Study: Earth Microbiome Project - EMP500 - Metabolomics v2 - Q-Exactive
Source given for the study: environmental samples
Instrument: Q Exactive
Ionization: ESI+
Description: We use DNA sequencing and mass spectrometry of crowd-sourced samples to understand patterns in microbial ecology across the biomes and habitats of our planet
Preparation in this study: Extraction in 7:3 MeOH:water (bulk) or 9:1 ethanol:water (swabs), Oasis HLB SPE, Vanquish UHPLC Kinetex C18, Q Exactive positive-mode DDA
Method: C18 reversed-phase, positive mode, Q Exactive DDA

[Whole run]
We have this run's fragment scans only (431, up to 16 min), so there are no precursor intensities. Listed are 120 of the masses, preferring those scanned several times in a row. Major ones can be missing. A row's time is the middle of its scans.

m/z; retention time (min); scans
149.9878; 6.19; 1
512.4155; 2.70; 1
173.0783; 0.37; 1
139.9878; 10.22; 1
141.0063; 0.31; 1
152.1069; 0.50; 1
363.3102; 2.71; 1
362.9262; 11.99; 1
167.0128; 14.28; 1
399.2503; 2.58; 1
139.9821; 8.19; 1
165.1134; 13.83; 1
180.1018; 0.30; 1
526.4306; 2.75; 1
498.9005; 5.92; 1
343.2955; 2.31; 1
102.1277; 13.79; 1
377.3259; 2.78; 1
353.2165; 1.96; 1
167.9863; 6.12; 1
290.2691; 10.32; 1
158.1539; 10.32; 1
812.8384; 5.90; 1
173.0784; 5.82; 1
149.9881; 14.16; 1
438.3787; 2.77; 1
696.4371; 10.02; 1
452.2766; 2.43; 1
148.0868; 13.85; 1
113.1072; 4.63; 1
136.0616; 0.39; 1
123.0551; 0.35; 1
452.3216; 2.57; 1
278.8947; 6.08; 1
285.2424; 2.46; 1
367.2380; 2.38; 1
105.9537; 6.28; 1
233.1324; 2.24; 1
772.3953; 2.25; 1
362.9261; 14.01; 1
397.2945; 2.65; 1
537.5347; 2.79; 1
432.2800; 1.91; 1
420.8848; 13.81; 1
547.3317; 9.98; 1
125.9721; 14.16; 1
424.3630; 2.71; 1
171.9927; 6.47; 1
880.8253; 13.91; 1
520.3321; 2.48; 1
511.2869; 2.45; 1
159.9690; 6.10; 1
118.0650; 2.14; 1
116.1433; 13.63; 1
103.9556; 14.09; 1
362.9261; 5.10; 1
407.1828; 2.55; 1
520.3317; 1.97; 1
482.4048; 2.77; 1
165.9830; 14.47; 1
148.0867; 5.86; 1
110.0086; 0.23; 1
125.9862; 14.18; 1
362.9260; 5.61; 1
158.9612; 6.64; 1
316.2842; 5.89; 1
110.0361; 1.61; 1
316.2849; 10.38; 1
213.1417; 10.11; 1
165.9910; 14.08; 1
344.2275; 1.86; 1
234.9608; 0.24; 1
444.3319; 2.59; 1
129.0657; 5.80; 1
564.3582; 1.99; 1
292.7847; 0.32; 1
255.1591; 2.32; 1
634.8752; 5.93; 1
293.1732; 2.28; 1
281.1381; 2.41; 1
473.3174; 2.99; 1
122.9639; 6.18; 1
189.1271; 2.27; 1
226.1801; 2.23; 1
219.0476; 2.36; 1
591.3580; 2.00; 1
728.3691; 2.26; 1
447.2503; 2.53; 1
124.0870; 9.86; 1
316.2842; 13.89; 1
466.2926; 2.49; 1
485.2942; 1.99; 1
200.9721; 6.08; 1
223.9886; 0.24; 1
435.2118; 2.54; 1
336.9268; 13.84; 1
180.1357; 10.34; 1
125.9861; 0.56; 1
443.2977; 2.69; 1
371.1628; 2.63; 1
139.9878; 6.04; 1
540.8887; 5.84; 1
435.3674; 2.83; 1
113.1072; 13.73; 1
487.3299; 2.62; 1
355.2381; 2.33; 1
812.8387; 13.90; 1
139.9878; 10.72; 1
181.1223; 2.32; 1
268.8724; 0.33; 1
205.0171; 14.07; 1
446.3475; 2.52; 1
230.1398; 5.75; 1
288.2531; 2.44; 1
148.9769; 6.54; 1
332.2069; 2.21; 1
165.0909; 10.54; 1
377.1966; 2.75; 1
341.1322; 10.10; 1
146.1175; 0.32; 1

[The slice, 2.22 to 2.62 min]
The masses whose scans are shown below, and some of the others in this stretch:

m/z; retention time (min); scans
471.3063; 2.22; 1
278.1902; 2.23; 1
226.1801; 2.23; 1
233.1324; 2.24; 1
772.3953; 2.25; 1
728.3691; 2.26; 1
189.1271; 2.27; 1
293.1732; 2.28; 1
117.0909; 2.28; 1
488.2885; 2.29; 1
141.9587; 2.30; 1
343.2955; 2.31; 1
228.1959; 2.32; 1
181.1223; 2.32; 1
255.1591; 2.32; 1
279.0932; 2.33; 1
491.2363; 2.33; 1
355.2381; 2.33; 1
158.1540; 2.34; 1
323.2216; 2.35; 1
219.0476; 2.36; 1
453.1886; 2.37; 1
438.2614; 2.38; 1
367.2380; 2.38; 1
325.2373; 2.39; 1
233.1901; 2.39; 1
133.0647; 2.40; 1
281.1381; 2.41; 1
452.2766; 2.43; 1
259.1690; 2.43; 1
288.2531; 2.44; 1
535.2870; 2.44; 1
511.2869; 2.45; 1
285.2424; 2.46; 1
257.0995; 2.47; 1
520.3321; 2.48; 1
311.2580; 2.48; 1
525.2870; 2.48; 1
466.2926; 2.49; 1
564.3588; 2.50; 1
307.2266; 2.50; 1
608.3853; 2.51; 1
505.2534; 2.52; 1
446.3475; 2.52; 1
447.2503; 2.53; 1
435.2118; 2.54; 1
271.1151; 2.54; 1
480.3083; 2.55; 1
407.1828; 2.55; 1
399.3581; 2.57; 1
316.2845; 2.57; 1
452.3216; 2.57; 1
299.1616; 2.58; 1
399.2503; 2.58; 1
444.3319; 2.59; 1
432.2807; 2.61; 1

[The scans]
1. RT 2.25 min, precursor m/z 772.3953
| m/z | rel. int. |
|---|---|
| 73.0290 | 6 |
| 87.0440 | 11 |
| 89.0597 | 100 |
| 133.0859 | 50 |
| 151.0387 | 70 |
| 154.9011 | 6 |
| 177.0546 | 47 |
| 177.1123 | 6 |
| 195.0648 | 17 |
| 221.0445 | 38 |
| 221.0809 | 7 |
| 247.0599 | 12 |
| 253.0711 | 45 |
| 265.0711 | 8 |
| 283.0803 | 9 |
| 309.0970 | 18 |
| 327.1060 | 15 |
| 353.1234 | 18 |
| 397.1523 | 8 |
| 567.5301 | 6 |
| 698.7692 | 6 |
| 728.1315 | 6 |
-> Low-mass fragments fit 133.0859 C6H13O3+, 89.0597 C4H9O2+, 87.0440 C4H7O2+, 73.0290 C3H5O2+. Often a marker: 133.0859 (polyethylene glycol unit), 89.0597 (polyethylene glycol unit); isomers are possible.

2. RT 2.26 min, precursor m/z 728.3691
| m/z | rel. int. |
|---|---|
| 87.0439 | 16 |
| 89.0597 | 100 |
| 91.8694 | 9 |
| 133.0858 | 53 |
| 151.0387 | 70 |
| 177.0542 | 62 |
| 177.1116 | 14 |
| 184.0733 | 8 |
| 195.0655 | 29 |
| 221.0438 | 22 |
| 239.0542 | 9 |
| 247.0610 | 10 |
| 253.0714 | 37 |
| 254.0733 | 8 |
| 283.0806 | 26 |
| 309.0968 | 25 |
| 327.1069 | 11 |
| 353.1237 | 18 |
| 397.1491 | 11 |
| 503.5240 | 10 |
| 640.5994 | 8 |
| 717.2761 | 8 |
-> Low-mass fragments fit 133.0858 C6H13O3+, 89.0597 C4H9O2+, 87.0439 C4H7O2+. Often a marker: 133.0858 (polyethylene glycol unit), 89.0597 (polyethylene glycol unit); isomers are possible.

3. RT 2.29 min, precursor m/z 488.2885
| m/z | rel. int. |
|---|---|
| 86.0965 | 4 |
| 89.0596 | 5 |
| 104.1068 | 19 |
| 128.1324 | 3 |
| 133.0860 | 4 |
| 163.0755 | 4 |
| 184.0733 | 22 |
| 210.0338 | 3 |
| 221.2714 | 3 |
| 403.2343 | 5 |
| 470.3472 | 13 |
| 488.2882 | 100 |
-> Low-mass fragments fit 133.0860 C6H13O3+, 104.1068 C5H14NO+, 89.0596 C4H9O2+, 86.0965 C5H12N+. Often a marker: 133.0860 (polyethylene glycol unit), 104.1068 (choline), 89.0596 (polyethylene glycol unit); isomers are possible.

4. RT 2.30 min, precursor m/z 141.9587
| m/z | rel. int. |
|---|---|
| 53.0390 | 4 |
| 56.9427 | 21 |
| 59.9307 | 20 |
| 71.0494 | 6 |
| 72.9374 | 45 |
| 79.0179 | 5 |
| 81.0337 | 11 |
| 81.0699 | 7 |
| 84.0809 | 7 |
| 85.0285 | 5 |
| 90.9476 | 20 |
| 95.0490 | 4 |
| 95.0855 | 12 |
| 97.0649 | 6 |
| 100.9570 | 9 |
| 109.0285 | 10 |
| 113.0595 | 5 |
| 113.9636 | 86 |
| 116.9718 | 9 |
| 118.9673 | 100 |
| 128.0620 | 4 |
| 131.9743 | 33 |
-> Reads as inorganic or metal-containing ion. Estimated probability 0.80.

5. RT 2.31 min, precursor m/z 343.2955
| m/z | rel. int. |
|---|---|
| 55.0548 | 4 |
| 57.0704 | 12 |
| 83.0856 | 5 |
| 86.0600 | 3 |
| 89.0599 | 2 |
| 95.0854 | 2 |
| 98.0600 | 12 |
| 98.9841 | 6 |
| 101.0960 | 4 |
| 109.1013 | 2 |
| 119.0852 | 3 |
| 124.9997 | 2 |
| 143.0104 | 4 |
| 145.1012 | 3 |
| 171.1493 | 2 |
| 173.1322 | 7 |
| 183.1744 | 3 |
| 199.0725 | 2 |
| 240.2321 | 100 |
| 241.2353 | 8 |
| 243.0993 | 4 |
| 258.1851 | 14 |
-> Level 3: C19H38N2O3 | [M+H]+ | Lauramidopropyl betaine or isomer | CCCCCCCCCCCC(=O)NCCC[N+](C)(C)CC(=O)[O-] Chain isomers are possible. (Organic acids and derivatives > Carboxylic acids and derivatives).
Fragment ions: 240.2321 C15H30NO+ | 183.1744 C12H23O+ | 109.1013 C8H13+ | 95.0854 C7H11+ | 83.0856 C6H11+ | 57.0704 C4H9+

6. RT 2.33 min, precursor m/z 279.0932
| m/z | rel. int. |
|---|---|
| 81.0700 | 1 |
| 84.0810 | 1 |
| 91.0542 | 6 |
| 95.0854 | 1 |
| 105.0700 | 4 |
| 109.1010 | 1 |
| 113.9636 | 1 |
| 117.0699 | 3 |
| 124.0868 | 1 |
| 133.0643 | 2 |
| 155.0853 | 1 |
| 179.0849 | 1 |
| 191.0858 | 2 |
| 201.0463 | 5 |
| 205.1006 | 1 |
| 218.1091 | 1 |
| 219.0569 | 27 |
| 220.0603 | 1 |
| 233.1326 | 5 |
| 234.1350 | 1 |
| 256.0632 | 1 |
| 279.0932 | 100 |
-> Best ion formula, uncertain: C18H16OP+.

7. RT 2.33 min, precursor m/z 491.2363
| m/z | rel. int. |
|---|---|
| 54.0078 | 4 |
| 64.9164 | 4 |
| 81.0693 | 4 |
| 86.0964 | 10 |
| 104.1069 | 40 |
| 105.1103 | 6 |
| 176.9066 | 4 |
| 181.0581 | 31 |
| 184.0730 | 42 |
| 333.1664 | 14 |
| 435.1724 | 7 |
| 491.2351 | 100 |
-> Low-mass fragments fit 104.1069 C5H14NO+, 86.0964 C5H12N+, 81.0693 C6H9+. Often a marker: 104.1069 (choline); isomers are possible. Formula candidates: C23H36N2NaO8+, score 0.41.

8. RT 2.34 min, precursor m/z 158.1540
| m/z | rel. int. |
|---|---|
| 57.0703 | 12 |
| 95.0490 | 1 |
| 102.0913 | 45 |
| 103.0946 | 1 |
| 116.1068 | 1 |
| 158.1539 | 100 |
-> Likely formula C9H19NO ([M+H]+, ion C9H20NO+). Estimated probability 0.98.
Fragment ions: 158.1539 C9H20NO+ (precursor) | 102.0913 C5H12NO+ (loss of C4H8) | 57.0703 C4H9+

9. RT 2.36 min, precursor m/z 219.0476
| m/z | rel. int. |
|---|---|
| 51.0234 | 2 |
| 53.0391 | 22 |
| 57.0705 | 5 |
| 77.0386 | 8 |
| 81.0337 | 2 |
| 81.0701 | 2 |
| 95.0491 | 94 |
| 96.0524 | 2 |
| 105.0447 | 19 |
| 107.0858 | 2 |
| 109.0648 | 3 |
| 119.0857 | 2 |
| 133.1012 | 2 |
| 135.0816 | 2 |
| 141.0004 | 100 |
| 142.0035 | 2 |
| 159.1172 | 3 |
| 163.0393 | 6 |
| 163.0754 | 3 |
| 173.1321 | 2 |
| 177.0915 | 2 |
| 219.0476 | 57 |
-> Likely Diphenylsulfone, O=S(=O)(c1ccccc1)c1ccccc1 (C12H10O2S, [M+H]+). Estimated probability 0.89. Likely class: Benzene and substituted derivatives.
Chance of each structure for C12H10O2S [M+H]+: Diphenylsulfone, O=S(=O)(c1ccccc1)c1ccccc1: 89% | other: 11%
Fragment ions: 219.0476 C12H11O2S+ (precursor) | 141.0004 C6H5O2S+ (*S(=O)(=O)c1ccccc1) | 95.0491 C6H7O+ | 77.0386 C6H5+ phenyl | 53.0391 C4H5+

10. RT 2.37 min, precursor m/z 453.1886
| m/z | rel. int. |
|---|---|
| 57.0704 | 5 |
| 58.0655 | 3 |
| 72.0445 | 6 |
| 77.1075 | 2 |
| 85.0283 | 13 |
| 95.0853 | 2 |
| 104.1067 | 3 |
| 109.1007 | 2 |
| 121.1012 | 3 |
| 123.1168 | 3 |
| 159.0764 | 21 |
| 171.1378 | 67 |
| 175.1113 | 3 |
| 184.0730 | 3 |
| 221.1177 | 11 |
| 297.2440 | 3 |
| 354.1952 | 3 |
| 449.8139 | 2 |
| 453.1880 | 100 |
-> Low-mass fragments fit 171.1378 C10H19O2+, 159.0764 C6H11N2O3+, 85.0283 C4H5O2+, 72.0445 C3H6NO+, 57.0704 C4H9+. Formula candidates: C18H33N2O9S+, score 0.09.

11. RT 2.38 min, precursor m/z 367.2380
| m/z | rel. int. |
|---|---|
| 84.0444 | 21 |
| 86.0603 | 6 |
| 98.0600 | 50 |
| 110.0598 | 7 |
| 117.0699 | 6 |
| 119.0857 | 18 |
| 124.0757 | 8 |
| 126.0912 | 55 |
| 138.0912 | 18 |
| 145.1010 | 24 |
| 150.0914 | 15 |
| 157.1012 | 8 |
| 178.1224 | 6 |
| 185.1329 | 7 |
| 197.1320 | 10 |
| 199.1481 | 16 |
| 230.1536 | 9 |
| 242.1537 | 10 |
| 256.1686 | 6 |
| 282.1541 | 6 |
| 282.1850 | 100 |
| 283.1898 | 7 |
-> Best ion formula, uncertain: C23H31N2O2+. Estimated probability 0.66.
Fragment ions: 282.1850 C19H24NO+ (loss of C4H7NO) | 256.1686 C17H22NO+ | 242.1537 C16H20NO+ | 230.1536 C15H20NO+ | 199.1481 C15H19+ | 197.1320 C15H17+ | 185.1329 C14H17+ | 178.1224 C11H16NO+ | 157.1012 C12H13+ | 150.0914 C9H12NO+ | 145.1010 C11H13+ | 138.0912 C8H12NO+ | 126.0912 C7H12NO+ | 124.0757 C7H10NO+ | 119.0857 C9H11+ | 117.0699 C9H9+ | 110.0598 C6H8NO+ | 98.0600 C5H8NO+ | 86.0603 C4H8NO+ | 84.0444 C4H6NO+

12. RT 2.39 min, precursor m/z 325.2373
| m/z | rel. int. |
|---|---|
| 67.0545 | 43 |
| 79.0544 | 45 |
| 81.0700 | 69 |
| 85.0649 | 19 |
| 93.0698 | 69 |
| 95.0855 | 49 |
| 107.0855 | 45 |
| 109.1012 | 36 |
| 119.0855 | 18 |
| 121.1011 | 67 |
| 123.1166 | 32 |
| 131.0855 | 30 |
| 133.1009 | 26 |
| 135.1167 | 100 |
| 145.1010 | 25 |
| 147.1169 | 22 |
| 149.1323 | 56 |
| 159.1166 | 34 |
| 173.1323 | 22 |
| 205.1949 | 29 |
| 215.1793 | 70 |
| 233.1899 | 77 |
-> Probably MG 16:3, C19H32O4, as [M+H]+. Estimated probability 0.87.
Fragment ions: 233.1899 C16H25O+ (loss of C3H8O3) | 215.1793 C16H23+ | 205.1949 C15H25+ | 173.1323 C13H17+ | 159.1166 C12H15+ | 149.1323 C11H17+ | 147.1169 C11H15+ | 145.1010 C11H13+ | 135.1167 C10H15+ | 133.1009 C10H13+ | 131.0855 C10H11+ | 123.1166 C9H15+ | 121.1011 C9H13+ | 119.0855 C9H11+ | 109.1012 C8H13+ | 107.0855 C8H11+ | 95.0855 C7H11+ | 93.0698 C7H9+ | 85.0649 C5H9O+ | 81.0700 C6H9+ | 79.0544 C6H7+ | 67.0545 C5H7+

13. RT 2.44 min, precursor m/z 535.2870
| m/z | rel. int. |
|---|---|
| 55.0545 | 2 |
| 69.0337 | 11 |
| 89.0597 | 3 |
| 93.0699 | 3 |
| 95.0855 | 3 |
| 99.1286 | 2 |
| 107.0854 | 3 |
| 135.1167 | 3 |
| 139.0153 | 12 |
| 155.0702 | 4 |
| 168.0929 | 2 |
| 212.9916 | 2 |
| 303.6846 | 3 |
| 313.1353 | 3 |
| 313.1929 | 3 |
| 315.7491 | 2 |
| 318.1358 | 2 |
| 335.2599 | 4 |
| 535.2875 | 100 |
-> Low-mass fragments fit 155.0702 C8H11O3+, 135.1167 C10H15+, 107.0854 C8H11+, 95.0855 C7H11+, 93.0699 C7H9+, 89.0597 C4H9O2+, 69.0337 C4H5O+, 55.0545 C4H7+. Often a marker: 89.0597 (polyethylene glycol unit); isomers are possible.

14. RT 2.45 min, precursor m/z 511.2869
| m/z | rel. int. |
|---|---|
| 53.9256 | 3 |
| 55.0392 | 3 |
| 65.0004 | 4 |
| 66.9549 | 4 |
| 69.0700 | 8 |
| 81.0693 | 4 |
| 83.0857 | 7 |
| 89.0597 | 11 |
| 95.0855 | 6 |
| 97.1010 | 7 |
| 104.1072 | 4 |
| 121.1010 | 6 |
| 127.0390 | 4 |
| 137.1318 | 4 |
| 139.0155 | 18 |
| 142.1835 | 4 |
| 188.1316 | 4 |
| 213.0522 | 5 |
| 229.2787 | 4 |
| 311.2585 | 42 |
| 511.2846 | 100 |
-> Low-mass fragments fit 127.0390 C6H7O3+, 121.1010 C9H13+, 104.1072 C5H14NO+, 97.1010 C7H13+, 95.0855 C7H11+, 89.0597 C4H9O2+, 83.0857 C6H11+, 69.0700 C5H9+. Often a marker: 89.0597 (polyethylene glycol unit); isomers are possible. Formula candidates: C25H44NaO9+, score 0.23.

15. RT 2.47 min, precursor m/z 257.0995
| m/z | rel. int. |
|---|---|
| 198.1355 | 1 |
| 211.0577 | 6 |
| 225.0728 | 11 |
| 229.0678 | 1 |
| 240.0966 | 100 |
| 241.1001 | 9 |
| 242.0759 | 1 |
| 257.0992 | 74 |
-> Likely formula C16H16OS ([M+H]+, ion C16H17OS+). Estimated probability 0.89.
Chance of each structure for C16H16OS [M+H]+: 3-ethyl-8-methyl-6H-benzo[c]thiochromene 5-oxide, CCc1ccc2c(c1)S(=O)Cc1cc(C)ccc1-2: 4% | 2,9,9-trimethylthioxanthene 10-oxide, Cc1ccc2c(c1)C(C)(C)c1ccccc1S2=O: 3% | CCc1ccc2c(c1)S(=O)c1cc(CC)ccc1-2 (in silico): 3% | other: 90%
Fragment ions: 257.0992 C16H17OS+ (precursor) | 240.0966 C16H16S+• | 225.0728 C15H13S+ (loss of CH4O) | 211.0577 C14H11S+ (loss of C2H6O)

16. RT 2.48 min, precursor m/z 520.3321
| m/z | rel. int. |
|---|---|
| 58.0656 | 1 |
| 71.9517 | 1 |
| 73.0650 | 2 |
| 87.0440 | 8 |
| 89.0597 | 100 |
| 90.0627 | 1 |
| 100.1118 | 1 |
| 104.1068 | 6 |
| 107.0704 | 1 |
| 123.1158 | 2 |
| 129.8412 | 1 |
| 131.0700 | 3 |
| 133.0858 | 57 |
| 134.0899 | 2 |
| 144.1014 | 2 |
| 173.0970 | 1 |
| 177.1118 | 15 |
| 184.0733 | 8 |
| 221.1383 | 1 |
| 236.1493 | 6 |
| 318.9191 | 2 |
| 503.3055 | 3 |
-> Ion formula C22H50NO12+; adduct and structure open. Estimated probability 0.98. Likely class: Organooxygen compounds.
Fragment ions: 236.1493 C10H22NO5+ | 177.1118 C8H17O4+ | 133.0858 C6H13O3+ | 89.0597 C4H9O2+ | 87.0440 C4H7O2+

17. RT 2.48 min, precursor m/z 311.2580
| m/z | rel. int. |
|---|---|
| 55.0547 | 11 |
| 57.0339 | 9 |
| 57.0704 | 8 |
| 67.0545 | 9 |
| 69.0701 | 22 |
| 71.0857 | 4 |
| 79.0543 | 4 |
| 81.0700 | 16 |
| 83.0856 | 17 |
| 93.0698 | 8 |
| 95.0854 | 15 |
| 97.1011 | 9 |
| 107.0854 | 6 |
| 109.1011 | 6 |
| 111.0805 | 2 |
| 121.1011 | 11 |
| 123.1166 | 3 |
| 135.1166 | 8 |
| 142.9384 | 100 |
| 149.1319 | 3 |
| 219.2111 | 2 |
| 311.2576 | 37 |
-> Ion formula C19H35O3+; adduct and structure open. Possibly formed in the source.

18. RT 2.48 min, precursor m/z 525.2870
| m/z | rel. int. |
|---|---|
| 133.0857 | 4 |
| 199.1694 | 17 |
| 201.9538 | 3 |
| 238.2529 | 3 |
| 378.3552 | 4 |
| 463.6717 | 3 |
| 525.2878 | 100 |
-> Likely undecaethylene glycol, OCCOCCOCCOCCOCCOCCOCCOCCOCCOCCOCCO (C22H46O12, [M+Na]+). Estimated probability 0.90. Likely class: Organooxygen compounds. Another ion of the same compound would help confirm this.
Fragment ions: 525.2878 C22H46NaO12+ (precursor) | 199.1694 C12H23O2+ | 133.0857 C6H13O3+ (*CCOCCOCCO)

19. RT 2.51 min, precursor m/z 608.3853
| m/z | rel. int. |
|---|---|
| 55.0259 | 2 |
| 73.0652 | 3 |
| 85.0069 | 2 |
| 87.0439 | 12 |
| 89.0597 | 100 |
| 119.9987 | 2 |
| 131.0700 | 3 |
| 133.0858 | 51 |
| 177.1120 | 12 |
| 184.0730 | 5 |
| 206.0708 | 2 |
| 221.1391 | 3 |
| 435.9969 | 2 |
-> Formula C26H54O14, ion [M+NH4]+. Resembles HO-PEG13-OH (OCCOCCOCCOCCOCCOCCOCCOCCOCCOCCOCCOCCOCCO) but not peak for peak; possibly an isomer.
Fragment ions: 221.1391 C10H21O5+ | 177.1120 C8H17O4+ | 133.0858 C6H13O3+ | 89.0597 C4H9O2+ | 87.0439 C4H7O2+ | 73.0652 C4H9O+

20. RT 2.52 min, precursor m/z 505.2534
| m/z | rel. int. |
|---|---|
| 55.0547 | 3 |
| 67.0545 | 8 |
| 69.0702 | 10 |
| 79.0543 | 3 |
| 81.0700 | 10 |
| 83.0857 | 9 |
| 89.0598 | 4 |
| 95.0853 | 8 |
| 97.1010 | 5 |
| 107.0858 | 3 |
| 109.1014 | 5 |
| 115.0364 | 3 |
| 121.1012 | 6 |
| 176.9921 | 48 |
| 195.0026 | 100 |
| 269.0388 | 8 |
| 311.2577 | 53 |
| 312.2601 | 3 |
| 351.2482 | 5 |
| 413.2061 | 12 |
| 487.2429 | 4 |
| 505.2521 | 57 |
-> [M+Na]+ of LPG 16:1, C22H43O9P. Estimated probability 0.96.
Fragment ions: 505.2521 C22H43NaO9P+ (precursor) | 413.2061 C19H35NaO6P+ (loss of C3H8O3) | 311.2577 C19H35O3+ | 195.0026 C3H9NaO6P+ | 176.9921 C3H7NaO5P+ | 121.1012 C9H13+ | 109.1014 C8H13+ | 97.1010 C7H13+ | 95.0853 C7H11+ | 89.0598 C4H9O2+ | 83.0857 C6H11+ | 81.0700 C6H9+ | 69.0702 C5H9+ | 67.0545 C5H7+

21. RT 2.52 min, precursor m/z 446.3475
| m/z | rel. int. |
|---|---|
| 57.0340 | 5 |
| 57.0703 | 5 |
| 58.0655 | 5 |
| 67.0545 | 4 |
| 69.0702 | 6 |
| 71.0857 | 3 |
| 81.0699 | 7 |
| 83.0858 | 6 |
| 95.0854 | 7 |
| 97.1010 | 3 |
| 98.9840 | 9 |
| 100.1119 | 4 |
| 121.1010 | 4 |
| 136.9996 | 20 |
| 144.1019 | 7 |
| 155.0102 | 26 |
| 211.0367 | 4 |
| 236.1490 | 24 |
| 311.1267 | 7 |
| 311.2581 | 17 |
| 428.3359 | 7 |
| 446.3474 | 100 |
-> lyso-DGTS or lyso-DGTA betaine lipid; LDGTS 14:0; C24H47NO6; [M+H]+.
Fragment ions: 446.3474 C24H48NO6+ (precursor) | 428.3359 C24H46NO5+ (loss of H2O) | 311.2581 C19H35O3+ | 236.1490 C10H22NO5+ | 144.1019 C7H14NO2+ | 121.1010 C9H13+ | 100.1119 C6H14N+ | 97.1010 C7H13+ | 95.0854 C7H11+ | 83.0858 C6H11+ | 81.0699 C6H9+ | 71.0857 C5H11+ | 69.0702 C5H9+ | 67.0545 C5H7+ | 58.0655 C3H8N+ | 57.0703 C4H9+ | 57.0340 C3H5O+

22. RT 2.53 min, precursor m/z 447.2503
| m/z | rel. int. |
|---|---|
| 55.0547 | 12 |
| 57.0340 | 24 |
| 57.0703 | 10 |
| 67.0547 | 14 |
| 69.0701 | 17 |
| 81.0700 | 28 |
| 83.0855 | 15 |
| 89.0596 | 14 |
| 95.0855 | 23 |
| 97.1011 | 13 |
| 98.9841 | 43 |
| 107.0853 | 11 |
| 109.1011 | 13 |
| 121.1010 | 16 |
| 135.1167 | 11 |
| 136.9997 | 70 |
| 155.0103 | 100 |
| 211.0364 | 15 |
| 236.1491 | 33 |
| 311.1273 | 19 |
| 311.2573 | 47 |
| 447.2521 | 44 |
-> Low-mass fragments fit 135.1167 C10H15+, 121.1010 C9H13+, 109.1011 C8H13+, 107.0853 C8H11+, 97.1011 C7H13+, 95.0855 C7H11+, 89.0596 C4H9O2+, 83.0855 C6H11+, 81.0700 C6H9+, 69.0701 C5H9+, 67.0547 C5H7+, 57.0703 C4H9+, 57.0340 C3H5O+, 55.0547 C4H7+.

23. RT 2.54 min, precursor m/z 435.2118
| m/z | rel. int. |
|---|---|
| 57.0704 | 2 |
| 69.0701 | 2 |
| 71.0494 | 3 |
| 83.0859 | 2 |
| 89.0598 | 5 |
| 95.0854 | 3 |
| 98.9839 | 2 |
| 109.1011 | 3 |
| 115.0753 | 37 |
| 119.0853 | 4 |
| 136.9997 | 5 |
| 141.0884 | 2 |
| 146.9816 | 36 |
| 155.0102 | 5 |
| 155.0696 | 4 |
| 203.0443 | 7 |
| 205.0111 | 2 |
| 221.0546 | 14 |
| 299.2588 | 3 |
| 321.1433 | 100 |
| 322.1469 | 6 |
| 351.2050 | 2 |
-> Likely formula C18H37O8P ([M+Na]+, ion C18H37NaO8P+). Estimated probability 0.96. Likely class: Organic phosphoric acids and derivatives.
Chance of each structure for C18H37O8P [M+Na]+: bis(2-butoxyethyl) 2-(4-oxobutoxy)ethyl phosphate, CCCCOCCOP(=O)(OCCOCCCC)OCCOCCCC=O: 11% | CCCCOCCOP(=O)(OCCOCCCC)OCCOC(=O)CCC (in silico): 8% | CCCCOCCOP(=O)(OCCOCCCC)OCCOC(=O)C(C)C (in silico): 3% | other: 78%
Fragment ions: 321.1433 C12H27NaO6P+ | 221.0546 C6H15NaO5P+ | 203.0443 C6H13NaO4P+ | 146.9816 C2H5NaO4P+ | 115.0753 C6H11O2+ | 89.0598 C4H9O2+

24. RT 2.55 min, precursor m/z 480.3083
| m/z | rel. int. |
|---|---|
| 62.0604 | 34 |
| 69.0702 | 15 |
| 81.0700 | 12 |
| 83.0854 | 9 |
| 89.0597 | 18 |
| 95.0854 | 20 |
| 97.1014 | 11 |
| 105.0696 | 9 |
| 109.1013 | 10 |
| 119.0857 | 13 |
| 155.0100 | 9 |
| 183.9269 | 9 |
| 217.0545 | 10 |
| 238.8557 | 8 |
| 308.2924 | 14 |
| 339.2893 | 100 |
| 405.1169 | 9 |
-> Level 3: LPE 18:1 | C23H46NO7P | [M+H]+.
Fragment ions: 339.2893 C21H39O3+ | 155.0100 C3H8O5P+ | 119.0857 C9H11+ | 109.1013 C8H13+ | 105.0696 C8H9+ | 97.1014 C7H13+ | 95.0854 C7H11+ | 89.0597 C4H9O2+ | 83.0854 C6H11+ | 81.0700 C6H9+ | 69.0702 C5H9+ | 62.0604 C2H8NO+

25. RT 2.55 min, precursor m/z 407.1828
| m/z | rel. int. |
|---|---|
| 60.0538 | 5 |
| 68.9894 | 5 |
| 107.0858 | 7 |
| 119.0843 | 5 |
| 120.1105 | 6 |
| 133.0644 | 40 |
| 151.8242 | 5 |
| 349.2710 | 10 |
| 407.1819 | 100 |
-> Low-mass fragments fit 107.0858 C8H11+. Formula candidates: C18H32O8P+, score 0.22.

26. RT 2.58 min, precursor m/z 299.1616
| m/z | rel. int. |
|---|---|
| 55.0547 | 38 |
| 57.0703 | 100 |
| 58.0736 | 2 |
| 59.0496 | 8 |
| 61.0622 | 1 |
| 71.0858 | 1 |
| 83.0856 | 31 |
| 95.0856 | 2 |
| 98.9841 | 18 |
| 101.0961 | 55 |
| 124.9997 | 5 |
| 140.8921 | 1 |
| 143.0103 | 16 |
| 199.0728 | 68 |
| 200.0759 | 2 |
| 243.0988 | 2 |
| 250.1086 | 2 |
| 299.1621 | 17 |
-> Level 2: Bis(2-butoxyethyl) hydrogen phosphate | C12H27O6P | [M+H]+ | CCCCOCCOP(=O)(O)OCCOCCCC.
Fragment ions: 299.1621 C12H28O6P+ (precursor) | 199.0728 C6H16O5P+ (*OP(=O)(O)OCCOCCCC) | 143.0103 C2H8O5P+ | 101.0961 C6H13O+ (*CCOCCCC) | 98.9841 H4O4P+ | 83.0856 C6H11+ | 59.0496 C3H7O+ | 57.0703 C4H9+ (*CCCC) | 55.0547 C4H7+

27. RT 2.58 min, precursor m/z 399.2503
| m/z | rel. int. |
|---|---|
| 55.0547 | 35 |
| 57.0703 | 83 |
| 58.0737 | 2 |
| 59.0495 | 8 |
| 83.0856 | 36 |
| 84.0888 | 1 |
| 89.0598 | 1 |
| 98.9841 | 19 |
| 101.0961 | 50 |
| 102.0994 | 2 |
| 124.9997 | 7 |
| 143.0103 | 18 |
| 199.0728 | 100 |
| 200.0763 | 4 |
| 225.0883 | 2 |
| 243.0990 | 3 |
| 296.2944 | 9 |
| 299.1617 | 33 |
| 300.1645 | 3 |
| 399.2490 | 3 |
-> [M+H]+ of C18H39O7P: Tri(butoxyethyl)phosphate, CCCCOCCOP(=O)(OCCOCCCC)OCCOCCCC. Estimated probability 0.97. Likely class: Organic phosphoric acids and derivatives.
Chance of each structure for C18H39O7P [M+H]+: Tri(butoxyethyl)phosphate, CCCCOCCOP(=O)(OCCOCCCC)OCCOCCCC: 97% | other: 3%
Fragment ions: 399.2490 C18H40O7P+ (precursor) | 299.1617 C12H28O6P+ (*OP(=O)(OCCOCCCC)OCCOCCCC) | 199.0728 C6H16O5P+ | 143.0103 C2H8O5P+ | 124.9997 C2H6O4P+ | 101.0961 C6H13O+ (*CCOCCCC) | 98.9841 H4O4P+ | 83.0856 C6H11+ | 59.0495 C3H7O+ | 57.0703 C4H9+ (*CCCC) | 55.0547 C4H7+

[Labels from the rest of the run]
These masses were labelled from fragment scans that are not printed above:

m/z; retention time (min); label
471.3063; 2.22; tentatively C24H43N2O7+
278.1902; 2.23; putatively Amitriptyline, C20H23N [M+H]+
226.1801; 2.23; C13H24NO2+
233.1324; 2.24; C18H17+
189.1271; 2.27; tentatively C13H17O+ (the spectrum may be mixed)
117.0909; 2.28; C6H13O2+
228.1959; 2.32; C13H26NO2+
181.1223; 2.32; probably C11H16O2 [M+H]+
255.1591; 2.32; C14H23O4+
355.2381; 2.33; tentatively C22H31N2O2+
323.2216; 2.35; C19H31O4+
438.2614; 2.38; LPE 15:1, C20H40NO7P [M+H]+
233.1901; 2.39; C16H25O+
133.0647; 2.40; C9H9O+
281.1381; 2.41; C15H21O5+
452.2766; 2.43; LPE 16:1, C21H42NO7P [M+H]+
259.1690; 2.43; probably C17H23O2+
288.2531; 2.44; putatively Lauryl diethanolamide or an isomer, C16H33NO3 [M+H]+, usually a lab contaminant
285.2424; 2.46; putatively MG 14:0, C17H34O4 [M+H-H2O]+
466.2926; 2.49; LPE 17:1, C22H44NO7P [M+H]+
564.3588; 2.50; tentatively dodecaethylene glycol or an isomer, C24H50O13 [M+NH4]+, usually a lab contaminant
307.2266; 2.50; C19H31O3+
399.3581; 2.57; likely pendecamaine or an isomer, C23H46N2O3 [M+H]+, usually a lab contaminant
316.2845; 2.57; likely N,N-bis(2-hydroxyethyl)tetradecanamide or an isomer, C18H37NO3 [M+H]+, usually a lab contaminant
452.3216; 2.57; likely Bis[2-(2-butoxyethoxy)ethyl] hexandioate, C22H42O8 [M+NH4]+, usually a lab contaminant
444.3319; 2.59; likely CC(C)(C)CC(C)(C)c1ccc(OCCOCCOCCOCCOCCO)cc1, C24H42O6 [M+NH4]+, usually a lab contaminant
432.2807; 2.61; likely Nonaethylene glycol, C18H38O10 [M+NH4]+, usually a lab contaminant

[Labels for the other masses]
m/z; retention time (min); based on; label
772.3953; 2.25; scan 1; unlabelled
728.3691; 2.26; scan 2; unlabelled
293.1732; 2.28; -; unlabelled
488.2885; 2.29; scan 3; unlabelled
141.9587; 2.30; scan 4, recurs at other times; probably an inorganic or metal-containing ion (perhaps background, or a peak's tail)
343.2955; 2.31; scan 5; tentatively Lauramidopropyl betaine or an isomer, C19H38N2O3 [M+H]+, usually a lab contaminant
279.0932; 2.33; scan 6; tentatively C18H16OP+
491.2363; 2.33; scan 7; unlabelled
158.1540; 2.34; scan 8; probably C9H19NO [M+H]+
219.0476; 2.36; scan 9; likely Diphenylsulfone, C12H10O2S [M+H]+, usually a lab contaminant
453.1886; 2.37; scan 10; unlabelled
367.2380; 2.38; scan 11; tentatively C23H31N2O2+
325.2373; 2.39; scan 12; likely MG 16:3, C19H32O4 [M+H]+
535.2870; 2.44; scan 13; unlabelled
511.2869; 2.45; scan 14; unlabelled
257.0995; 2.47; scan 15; probably C16H16OS [M+H]+
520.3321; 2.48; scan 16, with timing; probably [M+NH4]+ of the molecule that gives 525.2870 (likely undecaethylene glycol), usually a lab contaminant
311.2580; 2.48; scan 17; probably C19H35O3+
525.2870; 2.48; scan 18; likely undecaethylene glycol, C22H46O12 [M+Na]+, usually a lab contaminant
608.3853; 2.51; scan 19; tentatively HO-PEG13-OH or an isomer, C26H54O14 [M+NH4]+, usually a lab contaminant
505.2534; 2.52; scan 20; LPG 16:1, C22H43O9P [M+Na]+
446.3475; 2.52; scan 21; LDGTS 14:0, C24H47NO6 [M+H]+
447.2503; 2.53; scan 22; unlabelled
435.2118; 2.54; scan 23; probably C18H37O8P [M+Na]+
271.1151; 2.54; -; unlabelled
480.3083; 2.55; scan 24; LPE 18:1, C23H46NO7P [M+H]+
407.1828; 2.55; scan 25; unlabelled
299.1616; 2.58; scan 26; putatively Bis(2-butoxyethyl) hydrogen phosphate, C12H27O6P [M+H]+, usually a lab contaminant
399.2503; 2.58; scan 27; Tri(butoxyethyl)phosphate, C18H39O7P [M+H]+, usually a lab contaminant

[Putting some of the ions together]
- At 2.48 min, 2 masses probably come from one molecule, likely undecaethylene glycol (C22H46O12), usually a lab contaminant: 525.2870 [M+Na]+ and 520.3321 [M+NH4]+.